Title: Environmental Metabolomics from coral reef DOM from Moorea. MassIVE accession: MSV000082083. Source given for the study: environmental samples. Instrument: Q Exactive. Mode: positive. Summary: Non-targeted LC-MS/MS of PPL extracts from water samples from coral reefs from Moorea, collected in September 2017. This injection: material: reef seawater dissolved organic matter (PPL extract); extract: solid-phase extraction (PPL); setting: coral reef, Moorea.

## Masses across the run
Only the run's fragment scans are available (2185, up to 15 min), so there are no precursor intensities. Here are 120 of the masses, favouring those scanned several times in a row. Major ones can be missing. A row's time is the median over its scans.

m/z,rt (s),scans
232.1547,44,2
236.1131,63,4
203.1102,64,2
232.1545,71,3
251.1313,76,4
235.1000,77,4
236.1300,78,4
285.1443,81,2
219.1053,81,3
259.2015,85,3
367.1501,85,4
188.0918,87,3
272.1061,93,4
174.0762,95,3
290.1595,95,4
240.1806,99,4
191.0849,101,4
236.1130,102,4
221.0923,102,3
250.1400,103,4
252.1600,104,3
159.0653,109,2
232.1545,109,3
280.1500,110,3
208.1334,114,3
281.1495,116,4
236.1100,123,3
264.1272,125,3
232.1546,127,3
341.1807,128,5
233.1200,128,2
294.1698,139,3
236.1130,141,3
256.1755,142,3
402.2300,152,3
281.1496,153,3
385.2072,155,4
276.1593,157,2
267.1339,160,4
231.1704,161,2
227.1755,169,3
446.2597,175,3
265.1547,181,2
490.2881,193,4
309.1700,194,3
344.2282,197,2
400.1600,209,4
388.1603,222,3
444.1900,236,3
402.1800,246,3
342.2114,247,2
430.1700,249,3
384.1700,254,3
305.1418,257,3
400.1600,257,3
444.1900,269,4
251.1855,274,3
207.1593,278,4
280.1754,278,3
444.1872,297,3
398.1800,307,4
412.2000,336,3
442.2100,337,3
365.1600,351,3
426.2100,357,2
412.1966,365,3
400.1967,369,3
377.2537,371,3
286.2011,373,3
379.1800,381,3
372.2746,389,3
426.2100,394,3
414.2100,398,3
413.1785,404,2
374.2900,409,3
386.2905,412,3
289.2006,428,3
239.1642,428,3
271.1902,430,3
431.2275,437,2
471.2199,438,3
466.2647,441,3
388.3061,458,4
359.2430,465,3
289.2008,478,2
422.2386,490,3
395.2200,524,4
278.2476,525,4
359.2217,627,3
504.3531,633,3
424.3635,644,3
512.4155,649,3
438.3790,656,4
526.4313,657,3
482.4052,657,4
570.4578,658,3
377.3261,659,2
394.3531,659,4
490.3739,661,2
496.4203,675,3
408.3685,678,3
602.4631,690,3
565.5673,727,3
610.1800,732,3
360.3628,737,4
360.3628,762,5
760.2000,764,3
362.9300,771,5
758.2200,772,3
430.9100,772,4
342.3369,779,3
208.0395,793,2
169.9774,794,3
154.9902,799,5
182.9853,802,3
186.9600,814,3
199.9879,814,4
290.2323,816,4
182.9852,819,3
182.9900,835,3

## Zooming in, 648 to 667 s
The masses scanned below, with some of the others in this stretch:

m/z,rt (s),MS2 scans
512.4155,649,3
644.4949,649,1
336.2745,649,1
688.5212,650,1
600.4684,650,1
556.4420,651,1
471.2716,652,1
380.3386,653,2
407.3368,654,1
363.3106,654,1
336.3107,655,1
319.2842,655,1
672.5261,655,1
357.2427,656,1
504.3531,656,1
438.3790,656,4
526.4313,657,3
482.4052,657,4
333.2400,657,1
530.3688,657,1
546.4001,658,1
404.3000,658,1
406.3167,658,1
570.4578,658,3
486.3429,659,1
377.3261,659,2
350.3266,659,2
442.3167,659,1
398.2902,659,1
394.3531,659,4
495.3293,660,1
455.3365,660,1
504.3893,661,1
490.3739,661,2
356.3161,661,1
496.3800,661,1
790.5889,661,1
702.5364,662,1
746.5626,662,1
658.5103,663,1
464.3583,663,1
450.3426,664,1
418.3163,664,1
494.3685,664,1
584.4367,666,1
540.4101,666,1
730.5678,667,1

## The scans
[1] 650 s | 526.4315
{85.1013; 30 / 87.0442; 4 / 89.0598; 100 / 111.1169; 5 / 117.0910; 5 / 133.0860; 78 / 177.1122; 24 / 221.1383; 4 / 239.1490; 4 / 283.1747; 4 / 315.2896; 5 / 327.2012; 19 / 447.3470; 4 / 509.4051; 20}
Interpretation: Ion C27H60NO8+, likely [M+NH4]+ of C27H56O8; structure open. Estimated probability 0.96. Likely class: Organooxygen compounds.
Ranked candidates for C27H56O8 [M+NH4]+:
- CCCCCCCCCCCCCOCCOCCOCCOCCOCCOCCOCCO: 0.19
- CCCCCCCCCCCC(C)OCCOCCOCCOCCOCCOCCOCCO (in silico): 0.10
- not listed: 0.71
Peaks:
- 509.4051: C27H57O8+
- 327.2012: C14H31O8+
- 117.0910: C6H13O2+
- 111.1169: C8H15+
- 87.0442: C4H7O2+
- 85.1013: C6H13+

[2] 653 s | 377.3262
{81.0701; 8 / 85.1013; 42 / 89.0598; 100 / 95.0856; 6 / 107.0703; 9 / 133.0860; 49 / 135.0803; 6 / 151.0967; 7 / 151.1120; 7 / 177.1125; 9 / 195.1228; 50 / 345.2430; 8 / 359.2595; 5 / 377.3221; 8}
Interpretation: [M+H]+ of C21H44O5; a weak lead is 2-[2-[2-(2-tridecoxyethoxy)ethoxy]ethoxy]ethanol, CCCCCCCCCCCCCOCCOCCOCCOCCO or something close to it. Estimated probability 0.60. Likely class: Organooxygen compounds.
Peaks:
- 377.3221: precursor
- 195.1228: C8H19O5+
- 151.1120: C10H15O+
- 151.0967: C6H15O4+
- 135.0803: C9H11O+
- 107.0703: C4H11O3+
- 95.0856: C7H11+
- 85.1013: C6H13+
- 81.0701: C6H9+

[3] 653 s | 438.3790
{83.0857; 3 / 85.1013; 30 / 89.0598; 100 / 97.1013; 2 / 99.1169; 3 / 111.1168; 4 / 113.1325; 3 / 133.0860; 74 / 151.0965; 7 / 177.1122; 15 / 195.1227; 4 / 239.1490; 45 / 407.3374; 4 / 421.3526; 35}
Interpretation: Ion C23H52NO6+, likely [M+NH4]+ of C23H48O6; structure open. Estimated probability 0.99.
Peaks:
- 421.3526: C23H49O6+
- 239.1490: C10H23O6+
- 195.1227: C8H19O5+
- 151.0965: C6H15O4+
- 111.1168: C8H15+
- 85.1013: C6H13+

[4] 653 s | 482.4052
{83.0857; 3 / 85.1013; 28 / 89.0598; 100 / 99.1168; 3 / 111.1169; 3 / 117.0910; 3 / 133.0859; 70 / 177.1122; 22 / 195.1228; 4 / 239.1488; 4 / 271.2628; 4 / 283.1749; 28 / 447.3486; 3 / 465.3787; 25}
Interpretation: Ion C25H56NO7+, likely [M+NH4]+ of C25H52O7; structure open. Estimated probability 0.99.
Peaks:
- 465.3787: C25H53O7+
- 283.1749: C12H27O7+
- 195.1228: C8H19O5+
- 85.1013: C6H13+

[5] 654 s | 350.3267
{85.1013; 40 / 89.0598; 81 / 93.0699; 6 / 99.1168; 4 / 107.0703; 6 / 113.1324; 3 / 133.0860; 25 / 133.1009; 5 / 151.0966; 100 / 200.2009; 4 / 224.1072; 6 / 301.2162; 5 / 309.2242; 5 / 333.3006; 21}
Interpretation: [M+NH4]+ of C19H40O4; a weak lead is 2-[2-(2-tridecoxyethoxy)ethoxy]ethanol, CCCCCCCCCCCCCOCCOCCOCCO or something close to it. Estimated probability 0.56. Likely class: Organooxygen compounds.
Peaks:
- 333.3006: C19H41O4+
- 151.0966: C6H15O4+
- 133.1009: C10H13+
- 107.0703: C4H11O3+
- 93.0699: C7H9+
- 85.1013: C6H13+

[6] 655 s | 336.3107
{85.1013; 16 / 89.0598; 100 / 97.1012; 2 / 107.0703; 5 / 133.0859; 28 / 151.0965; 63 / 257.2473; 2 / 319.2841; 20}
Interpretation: Likely Triethylene Glycol Monododecyl Ether, CCCCCCCCCCCCOCCOCCOCCO or a close isomer (C18H38O4, [M+NH4]+). Estimated probability 0.72.
Peaks:
- 319.2841: C18H39O4+
- 151.0965: C6H15O4+
- 107.0703: C4H11O3+
- 85.1013: C6H13+

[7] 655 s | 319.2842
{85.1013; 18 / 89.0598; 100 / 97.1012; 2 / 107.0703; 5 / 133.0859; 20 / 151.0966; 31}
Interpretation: Comes out with scan 6, and together they fit one molecule, C18H38O4, as [M+NH4]+ there and [M+H]+ here. Triethylene Glycol Monododecyl Ether, C18H38O4, [M+H]+, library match (level 2). SMILES CCCCCCCCCCCCOCCOCCOCCO The spectrum does not place double bonds or branches.
Peaks:
- 151.0966: C6H15O4+
- 107.0703: C4H11O3+
- 97.1012: C7H13+
- 85.1013: C6H13+

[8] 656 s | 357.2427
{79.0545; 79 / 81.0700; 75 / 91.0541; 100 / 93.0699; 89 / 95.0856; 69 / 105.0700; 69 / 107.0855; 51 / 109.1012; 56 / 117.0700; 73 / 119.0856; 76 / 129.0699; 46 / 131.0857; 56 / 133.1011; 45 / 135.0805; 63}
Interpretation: The ion is C23H33O3+. Estimated probability 1.00.
Peaks:
- 135.0805: C9H11O+
- 133.1011: C10H13+
- 131.0857: C10H11+
- 129.0699: C10H9+
- 119.0856: C9H11+
- 117.0700: C9H9+
- 109.1012: C8H13+
- 107.0855: C8H11+
- 105.0700: C8H9+
- 95.0856: C7H11+
- 93.0699: C7H9+
- 91.0541: C7H7+
- 81.0700: C6H9+
- 79.0545: C6H7+

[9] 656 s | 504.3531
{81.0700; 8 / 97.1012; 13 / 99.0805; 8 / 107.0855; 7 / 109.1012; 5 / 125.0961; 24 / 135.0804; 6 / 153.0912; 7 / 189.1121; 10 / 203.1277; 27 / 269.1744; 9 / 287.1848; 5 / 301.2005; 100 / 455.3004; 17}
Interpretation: Ion C26H50NO8+, likely [M+NH4]+ of C26H46O8; structure open. Estimated probability 0.95.
Peaks:
- 455.3004: C25H43O7+
- 301.2005: C16H29O5+
- 287.1848: C15H27O5+
- 269.1744: C15H25O4+
- 203.1277: C10H19O4+
- 189.1121: C9H17O4+
- 153.0912: C9H13O2+
- 135.0804: C9H11O+
- 125.0961: C8H13O+
- 109.1012: C8H13+
- 107.0855: C8H11+
- 99.0805: C6H11O+
- 97.1012: C7H13+
- 81.0700: C6H9+

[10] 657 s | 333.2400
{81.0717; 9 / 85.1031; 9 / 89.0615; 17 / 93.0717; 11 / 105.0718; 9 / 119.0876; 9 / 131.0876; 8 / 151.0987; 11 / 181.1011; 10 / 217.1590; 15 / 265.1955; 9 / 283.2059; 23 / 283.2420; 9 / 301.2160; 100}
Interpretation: No confident match or formula.

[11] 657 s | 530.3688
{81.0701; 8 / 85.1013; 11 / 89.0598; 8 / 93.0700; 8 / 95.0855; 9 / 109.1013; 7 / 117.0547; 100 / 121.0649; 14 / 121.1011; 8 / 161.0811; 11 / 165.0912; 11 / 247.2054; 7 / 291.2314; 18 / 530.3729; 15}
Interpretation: [M+NH4]+ of C28H48O8; a weak lead is CCCCCCCCCc1ccc(OCCOCCOCCOCCOCCOCC(=O)OC)cc1 or something close to it. Estimated probability 0.51.
Ranked candidates for C28H48O8 [M+NH4]+:
- CCCCCCCCCc1ccc(OCCOCCOCCOCCOCCOCC(=O)OC)cc1: 0.27
- CCCCCCC(C)(C)c1ccc(OCCOCCOCCOCCOCCOCC(=O)OC)cc1 (in silico): 0.09
- not listed: 0.64
Peaks:
- 530.3729: precursor
- 291.2314: C19H31O2+
- 247.2054: C17H27O+
- 165.0912: C10H13O2+
- 161.0811: C7H13O4+
- 121.1011: C9H13+
- 121.0649: C8H9O+
- 117.0547: C5H9O3+
- 109.1013: C8H13+
- 95.0855: C7H11+
- 93.0700: C7H9+
- 85.1013: C6H13+
- 81.0701: C6H9+

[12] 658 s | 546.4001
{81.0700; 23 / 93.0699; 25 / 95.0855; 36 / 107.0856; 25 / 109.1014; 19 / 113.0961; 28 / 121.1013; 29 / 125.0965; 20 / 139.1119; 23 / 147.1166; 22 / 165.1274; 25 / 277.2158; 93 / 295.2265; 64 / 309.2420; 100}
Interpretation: Ion C29H56NO8+, likely [M+NH4]+ of C29H52O8; structure open. Estimated probability 0.97.
Peaks:
- 309.2420: C19H33O3+
- 295.2265: C18H31O3+
- 277.2158: C18H29O2+
- 165.1274: C11H17O+
- 147.1166: C11H15+
- 139.1119: C9H15O+
- 125.0965: C8H13O+
- 121.1013: C9H13+
- 113.0961: C7H13O+
- 109.1014: C8H13+
- 107.0856: C8H11+
- 95.0855: C7H11+
- 93.0699: C7H9+
- 81.0700: C6H9+

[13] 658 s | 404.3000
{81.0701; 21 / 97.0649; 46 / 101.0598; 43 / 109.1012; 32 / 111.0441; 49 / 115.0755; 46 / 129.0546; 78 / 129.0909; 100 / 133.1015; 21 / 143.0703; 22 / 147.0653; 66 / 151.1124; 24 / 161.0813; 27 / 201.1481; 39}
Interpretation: Ion C21H42NO6+, likely [M+NH4]+ of C21H38O6; structure open. This scan alone may not settle the call. Estimated probability 0.88.
Peaks:
- 201.1481: C11H21O3+
- 161.0813: C7H13O4+
- 151.1124: C10H15O+
- 147.0653: C6H11O4+
- 143.0703: C7H11O3+
- 133.1015: C10H13+
- 129.0909: C7H13O2+
- 129.0546: C6H9O3+
- 115.0755: C6H11O2+
- 111.0441: C6H7O2+
- 109.1012: C8H13+
- 101.0598: C5H9O2+
- 97.0649: C6H9O+
- 81.0701: C6H9+

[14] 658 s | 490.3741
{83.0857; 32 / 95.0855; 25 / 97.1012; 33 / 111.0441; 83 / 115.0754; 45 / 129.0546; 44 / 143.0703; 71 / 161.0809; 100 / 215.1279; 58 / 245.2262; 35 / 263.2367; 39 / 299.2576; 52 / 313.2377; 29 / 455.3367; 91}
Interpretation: Ion C26H52NO7+, likely [M+NH4]+ of C26H48O7; structure open. Estimated probability 0.99.
Peaks:
- 455.3367: C26H47O6+
- 313.2377: C18H33O4+
- 299.2576: C18H35O3+
- 263.2367: C18H31O+
- 245.2262: C18H29+
- 215.1279: C11H19O4+
- 161.0809: C7H13O4+
- 143.0703: C7H11O3+
- 129.0546: C6H9O3+
- 115.0754: C6H11O2+
- 111.0441: C6H7O2+
- 97.1012: C7H13+
- 95.0855: C7H11+
- 83.0857: C6H11+

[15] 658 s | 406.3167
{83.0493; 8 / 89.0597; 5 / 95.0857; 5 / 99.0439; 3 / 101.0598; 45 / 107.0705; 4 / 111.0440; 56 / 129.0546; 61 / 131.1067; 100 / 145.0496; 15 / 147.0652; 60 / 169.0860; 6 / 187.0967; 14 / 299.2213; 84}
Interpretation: Ion C21H44NO6+, likely [M+NH4]+ of C21H40O6; structure open. Estimated probability 0.98. Likely class: Fatty Acyls.
Peaks:
- 187.0967: C9H15O4+
- 169.0860: C9H13O3+
- 147.0652: C6H11O4+
- 145.0496: C6H9O4+
- 131.1067: C7H15O2+
- 129.0546: C6H9O3+
- 111.0440: C6H7O2+
- 101.0598: C5H9O2+
- 95.0857: C7H11+
- 83.0493: C5H7O+

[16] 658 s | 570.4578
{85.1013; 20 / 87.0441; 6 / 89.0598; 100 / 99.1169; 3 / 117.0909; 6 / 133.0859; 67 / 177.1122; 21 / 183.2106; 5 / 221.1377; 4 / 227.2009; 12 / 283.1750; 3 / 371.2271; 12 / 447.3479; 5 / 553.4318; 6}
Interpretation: Level 3: related to the [M+NH4]+ ion of Polidocanol, CCCCCCCCCCCCOCCOCCOCCOCCOCCOCCOCCOCCOCCO, with -CH2O (-30.0106 Da). That gives C29H60O9 ([M+NH4]+). The link is tentative.
Peaks:
- 553.4318: C29H61O9+
- 371.2271: C16H35O9+
- 283.1750: C12H27O7+
- 221.1377: C10H21O5+
- 183.2106: C13H27+
- 177.1122: C8H17O4+
- 133.0859: C6H13O3+
- 117.0909: C6H13O2+
- 99.1169: C7H15+
- 89.0598: C4H9O2+
- 87.0441: C4H7O2+
- 85.1013: C6H13+

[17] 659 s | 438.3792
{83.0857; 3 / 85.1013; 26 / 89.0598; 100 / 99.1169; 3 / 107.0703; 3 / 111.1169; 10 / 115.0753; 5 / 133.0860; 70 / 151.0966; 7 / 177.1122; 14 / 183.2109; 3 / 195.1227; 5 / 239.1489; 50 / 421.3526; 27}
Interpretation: Ion C23H52NO6+, likely [M+NH4]+ of C23H48O6; structure open. Estimated probability 0.99.
Peaks:
- 421.3526: C23H49O6+
- 239.1489: C10H23O6+
- 195.1227: C8H19O5+
- 151.0966: C6H15O4+
- 115.0753: C6H11O2+
- 111.1169: C8H15+
- 85.1013: C6H13+

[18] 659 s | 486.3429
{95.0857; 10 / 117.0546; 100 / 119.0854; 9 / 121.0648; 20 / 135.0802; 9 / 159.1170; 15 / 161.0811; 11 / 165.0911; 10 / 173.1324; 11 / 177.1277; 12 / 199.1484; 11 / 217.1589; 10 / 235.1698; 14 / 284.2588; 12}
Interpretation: Ion C26H48NO7+, likely [M+NH4]+ of C26H44O7; structure open. Estimated probability 0.89.
Peaks:
- 284.2588: C17H34NO2+
- 235.1698: C15H23O2+
- 217.1589: C15H21O+
- 199.1484: C15H19+
- 177.1277: C12H17O+
- 173.1324: C13H17+
- 165.0911: C10H13O2+
- 161.0811: C7H13O4+
- 159.1170: C12H15+
- 135.0802: C9H11O+
- 121.0648: C8H9O+
- 119.0854: C9H11+
- 117.0546: C5H9O3+
- 95.0857: C7H11+

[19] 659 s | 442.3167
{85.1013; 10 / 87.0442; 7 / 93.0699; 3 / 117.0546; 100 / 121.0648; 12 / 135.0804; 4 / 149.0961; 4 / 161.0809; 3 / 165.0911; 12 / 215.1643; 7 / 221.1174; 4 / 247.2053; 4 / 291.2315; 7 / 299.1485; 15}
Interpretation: [M+NH4]+ of C24H40O6; a weak lead is CCCCCCCCCc1ccc(OCCOCCOCCOCC(=O)OC)cc1 or something close to it. Estimated probability 0.52.
Ranked candidates for C24H40O6 [M+NH4]+:
- CCCCCCCCCc1ccc(OCCOCCOCCOCC(=O)OC)cc1: 0.43
- CCCCCCC(C)(C)c1ccc(OCCOCCOCCOCC(=O)OC)cc1 (in silico): 0.04
- not listed: 0.53
Peaks:
- 299.1485: C15H23O6+
- 291.2315: C19H31O2+
- 247.2053: C17H27O+
- 215.1643: C12H23O3+
- 165.0911: C10H13O2+
- 121.0648: C8H9O+
- 117.0546: C5H9O3+
- 87.0442: C4H7O2+
- 85.1013: C6H13+

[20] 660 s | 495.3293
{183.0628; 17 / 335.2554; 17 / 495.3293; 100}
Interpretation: Comes out with scan 14, and the two masses fit one molecule, C26H48O7, as [M+NH4]+ there and [M+Na]+ here. That would make the ion C26H48NaO7+.
Peaks:
- 495.3293: precursor
- 335.2554: C19H36NaO3+
- 183.0628: C7H12NaO4+

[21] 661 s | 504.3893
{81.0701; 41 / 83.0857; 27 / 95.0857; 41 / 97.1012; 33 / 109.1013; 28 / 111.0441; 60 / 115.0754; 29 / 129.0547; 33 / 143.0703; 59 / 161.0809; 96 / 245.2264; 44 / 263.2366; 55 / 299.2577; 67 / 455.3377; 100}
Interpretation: Ion C27H54NO7+, likely [M+NH4]+ of C27H50O7; structure open. Estimated probability 0.99.
Peaks:
- 455.3377: C26H47O6+
- 299.2577: C18H35O3+
- 263.2366: C18H31O+
- 245.2264: C18H29+
- 161.0809: C7H13O4+
- 143.0703: C7H11O3+
- 129.0547: C6H9O3+
- 115.0754: C6H11O2+
- 111.0441: C6H7O2+
- 109.1013: C8H13+
- 97.1012: C7H13+
- 95.0857: C7H11+
- 83.0857: C6H11+
- 81.0701: C6H9+

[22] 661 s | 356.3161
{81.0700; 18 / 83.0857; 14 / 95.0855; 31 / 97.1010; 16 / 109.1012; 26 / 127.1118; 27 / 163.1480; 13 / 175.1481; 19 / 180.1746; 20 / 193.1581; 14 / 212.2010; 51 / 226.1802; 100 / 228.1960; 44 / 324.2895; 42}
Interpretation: The ion is C21H42NO3+. Estimated probability 0.94.
Peaks:
- 324.2895: C20H38NO2+
- 228.1960: C13H26NO2+
- 226.1802: C13H24NO2+
- 212.2010: C13H26NO+
- 193.1581: C13H21O+
- 180.1746: C12H22N+
- 175.1481: C13H19+
- 163.1480: C12H19+
- 127.1118: C8H15O+
- 109.1012: C8H13+
- 97.1010: C7H13+
- 95.0855: C7H11+
- 83.0857: C6H11+
- 81.0700: C6H9+

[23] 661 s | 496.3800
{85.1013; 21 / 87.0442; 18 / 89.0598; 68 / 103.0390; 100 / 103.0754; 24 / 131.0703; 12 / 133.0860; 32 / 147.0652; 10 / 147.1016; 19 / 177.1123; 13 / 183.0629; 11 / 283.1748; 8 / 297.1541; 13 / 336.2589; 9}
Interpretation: Fragments with one fitting formula: 147.1016 C7H15O3+, 147.0652 C6H11O4+, 133.0860 C6H13O3+, 131.0703 C6H11O3+, 103.0754 C5H11O2+, 103.0390 C4H7O3+, 89.0598 C4H9O2+, 87.0442 C4H7O2+, 85.1013 C6H13+. Possible markers: 133.0860 (polyethylene glycol unit), 89.0598 (polyethylene glycol unit).

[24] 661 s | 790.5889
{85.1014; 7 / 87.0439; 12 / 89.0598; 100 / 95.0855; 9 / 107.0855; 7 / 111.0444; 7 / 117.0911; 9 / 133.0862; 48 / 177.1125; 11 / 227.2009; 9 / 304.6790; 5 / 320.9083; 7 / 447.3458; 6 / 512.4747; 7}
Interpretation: Ion C39H84NO14+, likely [M+NH4]+ of C39H80O14; structure open. Estimated probability 0.80.
Ranked candidates for C39H80O14 [M+NH4]+:
- CCCCCCCCCCCCCOCCOCCOCCOCCOCCOCCOCCOCCOCCOCCOCCOCCOCCO: 0.45
- CC(C)CCCCCCCCCCOCCOCCOCCOCCOCCOCCOCCOCCOCCOCCOCCOCCOCCO: 0.05
- not listed: 0.50
Peaks:
- 227.2009: C14H27O2+
- 177.1125: C8H17O4+
- 133.0862: C6H13O3+
- 117.0911: C6H13O2+
- 111.0444: C6H7O2+
- 107.0855: C8H11+
- 95.0855: C7H11+
- 89.0598: C4H9O2+
- 87.0439: C4H7O2+
- 85.1014: C6H13+

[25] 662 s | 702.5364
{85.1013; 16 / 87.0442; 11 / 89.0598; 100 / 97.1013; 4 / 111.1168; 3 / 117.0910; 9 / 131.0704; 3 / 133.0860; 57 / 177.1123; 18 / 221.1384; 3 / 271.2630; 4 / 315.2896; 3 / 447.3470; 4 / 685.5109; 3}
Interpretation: Ion C35H76NO12+, likely [M+NH4]+ of C35H72O12; structure open. Estimated probability 0.80.
Ranked candidates for C35H72O12 [M+NH4]+:
- CCCCCCCCCCCCCOCCOCCOCCOCCOCCOCCOCCOCCOCCOCCOCCO: 0.47
- CC(C)CCCCCCCCCCOCCOCCOCCOCCOCCOCCOCCOCCOCCOCCOCCO: 0.04
- not listed: 0.49
Peaks:
- 271.2630: C17H35O2+
- 177.1123: C8H17O4+
- 133.0860: C6H13O3+
- 117.0910: C6H13O2+
- 97.1013: C7H13+
- 89.0598: C4H9O2+
- 87.0442: C4H7O2+
- 85.1013: C6H13+

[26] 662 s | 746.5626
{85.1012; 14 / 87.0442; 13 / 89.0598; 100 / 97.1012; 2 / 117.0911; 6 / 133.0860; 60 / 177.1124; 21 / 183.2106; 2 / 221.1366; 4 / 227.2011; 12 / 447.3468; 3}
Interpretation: [M+NH4]+ of C37H76O13; a weak lead is CCCCCCCCCCCCCOCCOCCOCCOCCOCCOCCOCCOCCOCCOCCOCCOCCO or something close to it. Estimated probability 0.50.
Ranked candidates for C37H76O13 [M+NH4]+:
- CCCCCCCCCCCCCOCCOCCOCCOCCOCCOCCOCCOCCOCCOCCOCCOCCO: 0.37
- CC(C)CCCCCCCCCCOCCOCCOCCOCCOCCOCCOCCOCCOCCOCCOCCOCCO: 0.04
- not listed: 0.59
Peaks:
- 227.2011: C14H27O2+
- 177.1124: C8H17O4+
- 133.0860: C6H13O3+
- 117.0911: C6H13O2+
- 89.0598: C4H9O2+
- 87.0442: C4H7O2+
- 85.1012: C6H13+

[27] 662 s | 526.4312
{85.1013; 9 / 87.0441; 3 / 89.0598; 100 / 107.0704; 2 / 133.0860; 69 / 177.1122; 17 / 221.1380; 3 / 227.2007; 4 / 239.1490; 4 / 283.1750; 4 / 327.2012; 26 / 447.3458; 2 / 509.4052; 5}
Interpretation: Ion C27H60NO8+, likely [M+NH4]+ of C27H56O8; structure open. Estimated probability 0.99.
Ranked candidates for C27H56O8 [M+NH4]+:
- CCCCCCCCCCCCCOCCOCCOCCOCCOCCOCCOCCO: 0.19
- CCCCCCCCCCCC(C)OCCOCCOCCOCCOCCOCCOCCO (in silico): 0.10
- not listed: 0.71
Peaks:
- 509.4052: C27H57O8+
- 327.2012: C14H31O8+
- 85.1013: C6H13+

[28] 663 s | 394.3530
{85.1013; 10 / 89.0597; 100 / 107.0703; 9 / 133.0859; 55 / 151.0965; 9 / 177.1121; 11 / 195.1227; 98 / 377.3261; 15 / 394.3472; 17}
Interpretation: Appears at about the same time as scan 2, and together they fit one molecule, C21H44O5, as [M+H]+ there and [M+NH4]+ here. So this ion is probably C21H48NO5+.
Ranked candidates for C21H44O5 [M+NH4]+:
- 2-[2-[2-(2-tridecoxyethoxy)ethoxy]ethoxy]ethanol, CCCCCCCCCCCCCOCCOCCOCCOCCO: 0.13
- 2-[2-[2-(2-tridecan-7-yloxyethoxy)ethoxy]ethoxy]ethanol, CCCCCCC(CCCCCC)OCCOCCOCCOCCO: 0.06
- CCCCCCCCCCCC(C)OCCOCCOCCOCCO (in silico): 0.04
- not listed: 0.77
Peaks:
- 377.3261: C21H45O5+
- 195.1227: C8H19O5+
- 151.0965: C6H15O4+
- 107.0703: C4H11O3+
- 85.1013: C6H13+

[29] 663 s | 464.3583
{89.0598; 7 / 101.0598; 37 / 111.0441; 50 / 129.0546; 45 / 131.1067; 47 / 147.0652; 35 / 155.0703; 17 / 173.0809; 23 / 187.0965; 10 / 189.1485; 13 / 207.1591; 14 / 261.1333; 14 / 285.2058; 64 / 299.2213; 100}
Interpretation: Ion C24H50NO7+, likely [M+NH4]+ of C24H46O7; structure open. Estimated probability 0.90.
Peaks:
- 207.1591: C10H23O4+
- 189.1485: C10H21O3+
- 187.0965: C9H15O4+
- 173.0809: C8H13O4+
- 155.0703: C8H11O3+
- 147.0652: C6H11O4+
- 131.1067: C7H15O2+
- 129.0546: C6H9O3+
- 111.0441: C6H7O2+
- 101.0598: C5H9O2+

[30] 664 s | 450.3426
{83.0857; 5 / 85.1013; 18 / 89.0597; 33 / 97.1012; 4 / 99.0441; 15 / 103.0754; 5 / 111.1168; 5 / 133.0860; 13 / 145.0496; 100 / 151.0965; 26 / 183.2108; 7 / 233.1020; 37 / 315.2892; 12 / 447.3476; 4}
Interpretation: Ion C23H48NO7+, likely [M+NH4]+ of C23H44O7; structure open. Estimated probability 1.00.
Ranked candidates for C23H44O7 [M+NH4]+:
- CCCCCCCCCCCCCOCCOCCOCCOC(=O)CCC(=O)O (in silico): 0.21
- not listed: 0.79
Peaks:
- 315.2892: C19H39O3+
- 233.1020: C10H17O6+
- 183.2108: C13H27+
- 151.0965: C6H15O4+
- 145.0496: C6H9O4+
- 133.0860: C6H13O3+
- 111.1168: C8H15+
- 103.0754: C5H11O2+
- 99.0441: C5H7O2+
- 97.1012: C7H13+
- 89.0597: C4H9O2+
- 85.1013: C6H13+
- 83.0857: C6H11+

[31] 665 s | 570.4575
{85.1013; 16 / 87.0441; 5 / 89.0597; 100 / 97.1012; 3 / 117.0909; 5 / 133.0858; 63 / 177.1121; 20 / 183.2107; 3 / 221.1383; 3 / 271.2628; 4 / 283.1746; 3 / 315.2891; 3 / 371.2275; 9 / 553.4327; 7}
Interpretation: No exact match. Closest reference: Polidocanol, CCCCCCCCCCCCOCCOCCOCCOCCOCCOCCOCCOCCOCCO ([M+NH4]+ 600.4681), shifted by -30.0106 (-CH2O). Ion C29H64NO9+, neutral C29H60O9. The link is tentative.
Peaks:
- 553.4327: C29H61O9+
- 371.2275: C16H35O9+
- 283.1746: C12H27O7+
- 271.2628: C17H35O2+
- 221.1383: C10H21O5+
- 183.2107: C13H27+
- 177.1121: C8H17O4+
- 133.0858: C6H13O3+
- 117.0909: C6H13O2+
- 97.1012: C7H13+
- 89.0597: C4H9O2+
- 87.0441: C4H7O2+
- 85.1013: C6H13+

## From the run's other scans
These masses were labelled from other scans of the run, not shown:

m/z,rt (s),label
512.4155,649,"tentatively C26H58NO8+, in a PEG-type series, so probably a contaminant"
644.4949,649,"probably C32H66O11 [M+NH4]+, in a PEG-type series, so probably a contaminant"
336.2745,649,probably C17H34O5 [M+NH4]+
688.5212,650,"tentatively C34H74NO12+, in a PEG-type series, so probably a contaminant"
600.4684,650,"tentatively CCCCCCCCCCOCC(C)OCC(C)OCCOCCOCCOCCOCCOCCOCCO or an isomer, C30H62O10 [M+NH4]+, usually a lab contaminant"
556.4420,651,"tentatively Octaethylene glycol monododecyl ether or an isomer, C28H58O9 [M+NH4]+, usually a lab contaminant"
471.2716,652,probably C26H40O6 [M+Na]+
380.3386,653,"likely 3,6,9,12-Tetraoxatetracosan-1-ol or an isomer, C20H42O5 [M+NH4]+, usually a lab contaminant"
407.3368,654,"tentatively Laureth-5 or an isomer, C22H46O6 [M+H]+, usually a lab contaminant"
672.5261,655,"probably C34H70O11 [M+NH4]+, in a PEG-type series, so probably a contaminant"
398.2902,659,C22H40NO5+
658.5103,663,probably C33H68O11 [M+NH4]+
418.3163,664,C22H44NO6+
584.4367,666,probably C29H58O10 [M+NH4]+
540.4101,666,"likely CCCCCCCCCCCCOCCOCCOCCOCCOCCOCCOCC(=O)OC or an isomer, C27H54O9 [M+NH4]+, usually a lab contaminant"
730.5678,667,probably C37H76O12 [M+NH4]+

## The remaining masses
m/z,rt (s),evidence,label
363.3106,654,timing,"probably [M+H]+ of the molecule that gives 380.3386 (likely 3,6,9,12-Tetraoxatetracosan-1-ol or an isomer), usually a lab contaminant"
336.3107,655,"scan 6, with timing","probably [M+NH4]+ of the molecule that gives 319.2842 (putatively Triethylene Glycol Monododecyl Ether or an isomer), usually a lab contaminant"
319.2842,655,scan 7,"putatively Triethylene Glycol Monododecyl Ether or an isomer, C18H38O4 [M+H]+, usually a lab contaminant"
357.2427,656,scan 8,C23H33O3+
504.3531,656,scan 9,probably C26H46O8 [M+NH4]+
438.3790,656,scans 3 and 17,"probably C23H48O6 [M+NH4]+, in a PEG-type series, so probably a contaminant"
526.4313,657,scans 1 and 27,"probably C27H56O8 [M+NH4]+, in a PEG-type series, so probably a contaminant"
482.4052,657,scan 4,"probably C25H52O7 [M+NH4]+, in a PEG-type series, so probably a contaminant"
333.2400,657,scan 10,unlabelled
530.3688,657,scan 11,"tentatively CCCCCCCCCc1ccc(OCCOCCOCCOCCOCCOCC(=O)OC)cc1 or an isomer, C28H48O8 [M+NH4]+, usually a lab contaminant"
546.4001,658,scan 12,"probably C29H52O8 [M+NH4]+, in a PEG-type series, so probably a contaminant"
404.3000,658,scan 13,probably C21H38O6 [M+NH4]+
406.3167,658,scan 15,probably C21H40O6 [M+NH4]+
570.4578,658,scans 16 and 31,"probably C29H60O9 [M+NH4]+, in a PEG-type series, so probably a contaminant"
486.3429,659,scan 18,probably C26H44O7 [M+NH4]+
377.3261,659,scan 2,"tentatively 2-[2-[2-(2-tridecoxyethoxy)ethoxy]ethoxy]ethanol or an isomer, C21H44O5 [M+H]+, usually a lab contaminant"
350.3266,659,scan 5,"tentatively 2-[2-(2-tridecoxyethoxy)ethoxy]ethanol or an isomer, C19H40O4 [M+NH4]+, usually a lab contaminant"
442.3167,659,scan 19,"tentatively CCCCCCCCCc1ccc(OCCOCCOCCOCC(=O)OC)cc1 or an isomer, C24H40O6 [M+NH4]+, usually a lab contaminant"
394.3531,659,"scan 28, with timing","probably [M+NH4]+ of the molecule that gives 377.3261 (C21H44O5), usually a lab contaminant"
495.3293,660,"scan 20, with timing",probably [M+Na]+ of the molecule that gives 490.3739 (C26H48O7)
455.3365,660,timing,probably [M+H-H2O]+ of the molecule that gives 490.3739 (C26H48O7)
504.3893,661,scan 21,probably C27H50O7 [M+NH4]+
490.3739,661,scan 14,probably C26H48O7 [M+NH4]+
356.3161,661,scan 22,C21H42NO3+
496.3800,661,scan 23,unlabelled
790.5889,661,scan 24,probably C39H80O14 [M+NH4]+
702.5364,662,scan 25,probably C35H72O12 [M+NH4]+
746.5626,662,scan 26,"tentatively CCCCCCCCCCCCCOCCOCCOCCOCCOCCOCCOCCOCCOCCOCCOCCOCCO or an isomer, C37H76O13 [M+NH4]+, usually a lab contaminant"
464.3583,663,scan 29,probably C24H46O7 [M+NH4]+
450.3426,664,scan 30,probably C23H44O7 [M+NH4]+
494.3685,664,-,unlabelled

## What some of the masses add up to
- At 653 s, 2 masses probably come from one molecule, likely 3,6,9,12-Tetraoxatetracosan-1-ol or an isomer (C20H42O5), usually a lab contaminant: 380.3386 [M+NH4]+ and 363.3106 [M+H]+.
- At 655 s, 2 masses probably come from one molecule, putatively Triethylene Glycol Monododecyl Ether or an isomer (C18H38O4), usually a lab contaminant: 319.2842 [M+H]+ and 336.3107 [M+NH4]+.
- At 659 s, 2 masses probably come from one molecule, tentatively 2-[2-[2-(2-tridecoxyethoxy)ethoxy]ethoxy]ethanol or an isomer (C21H44O5), usually a lab contaminant: 377.3261 [M+H]+ and 394.3531 [M+NH4]+.
- At 661 s, 3 masses probably come from one molecule, C26H48O7: 490.3739 [M+NH4]+, 495.3293 [M+Na]+ and 455.3365 [M+H-H2O]+.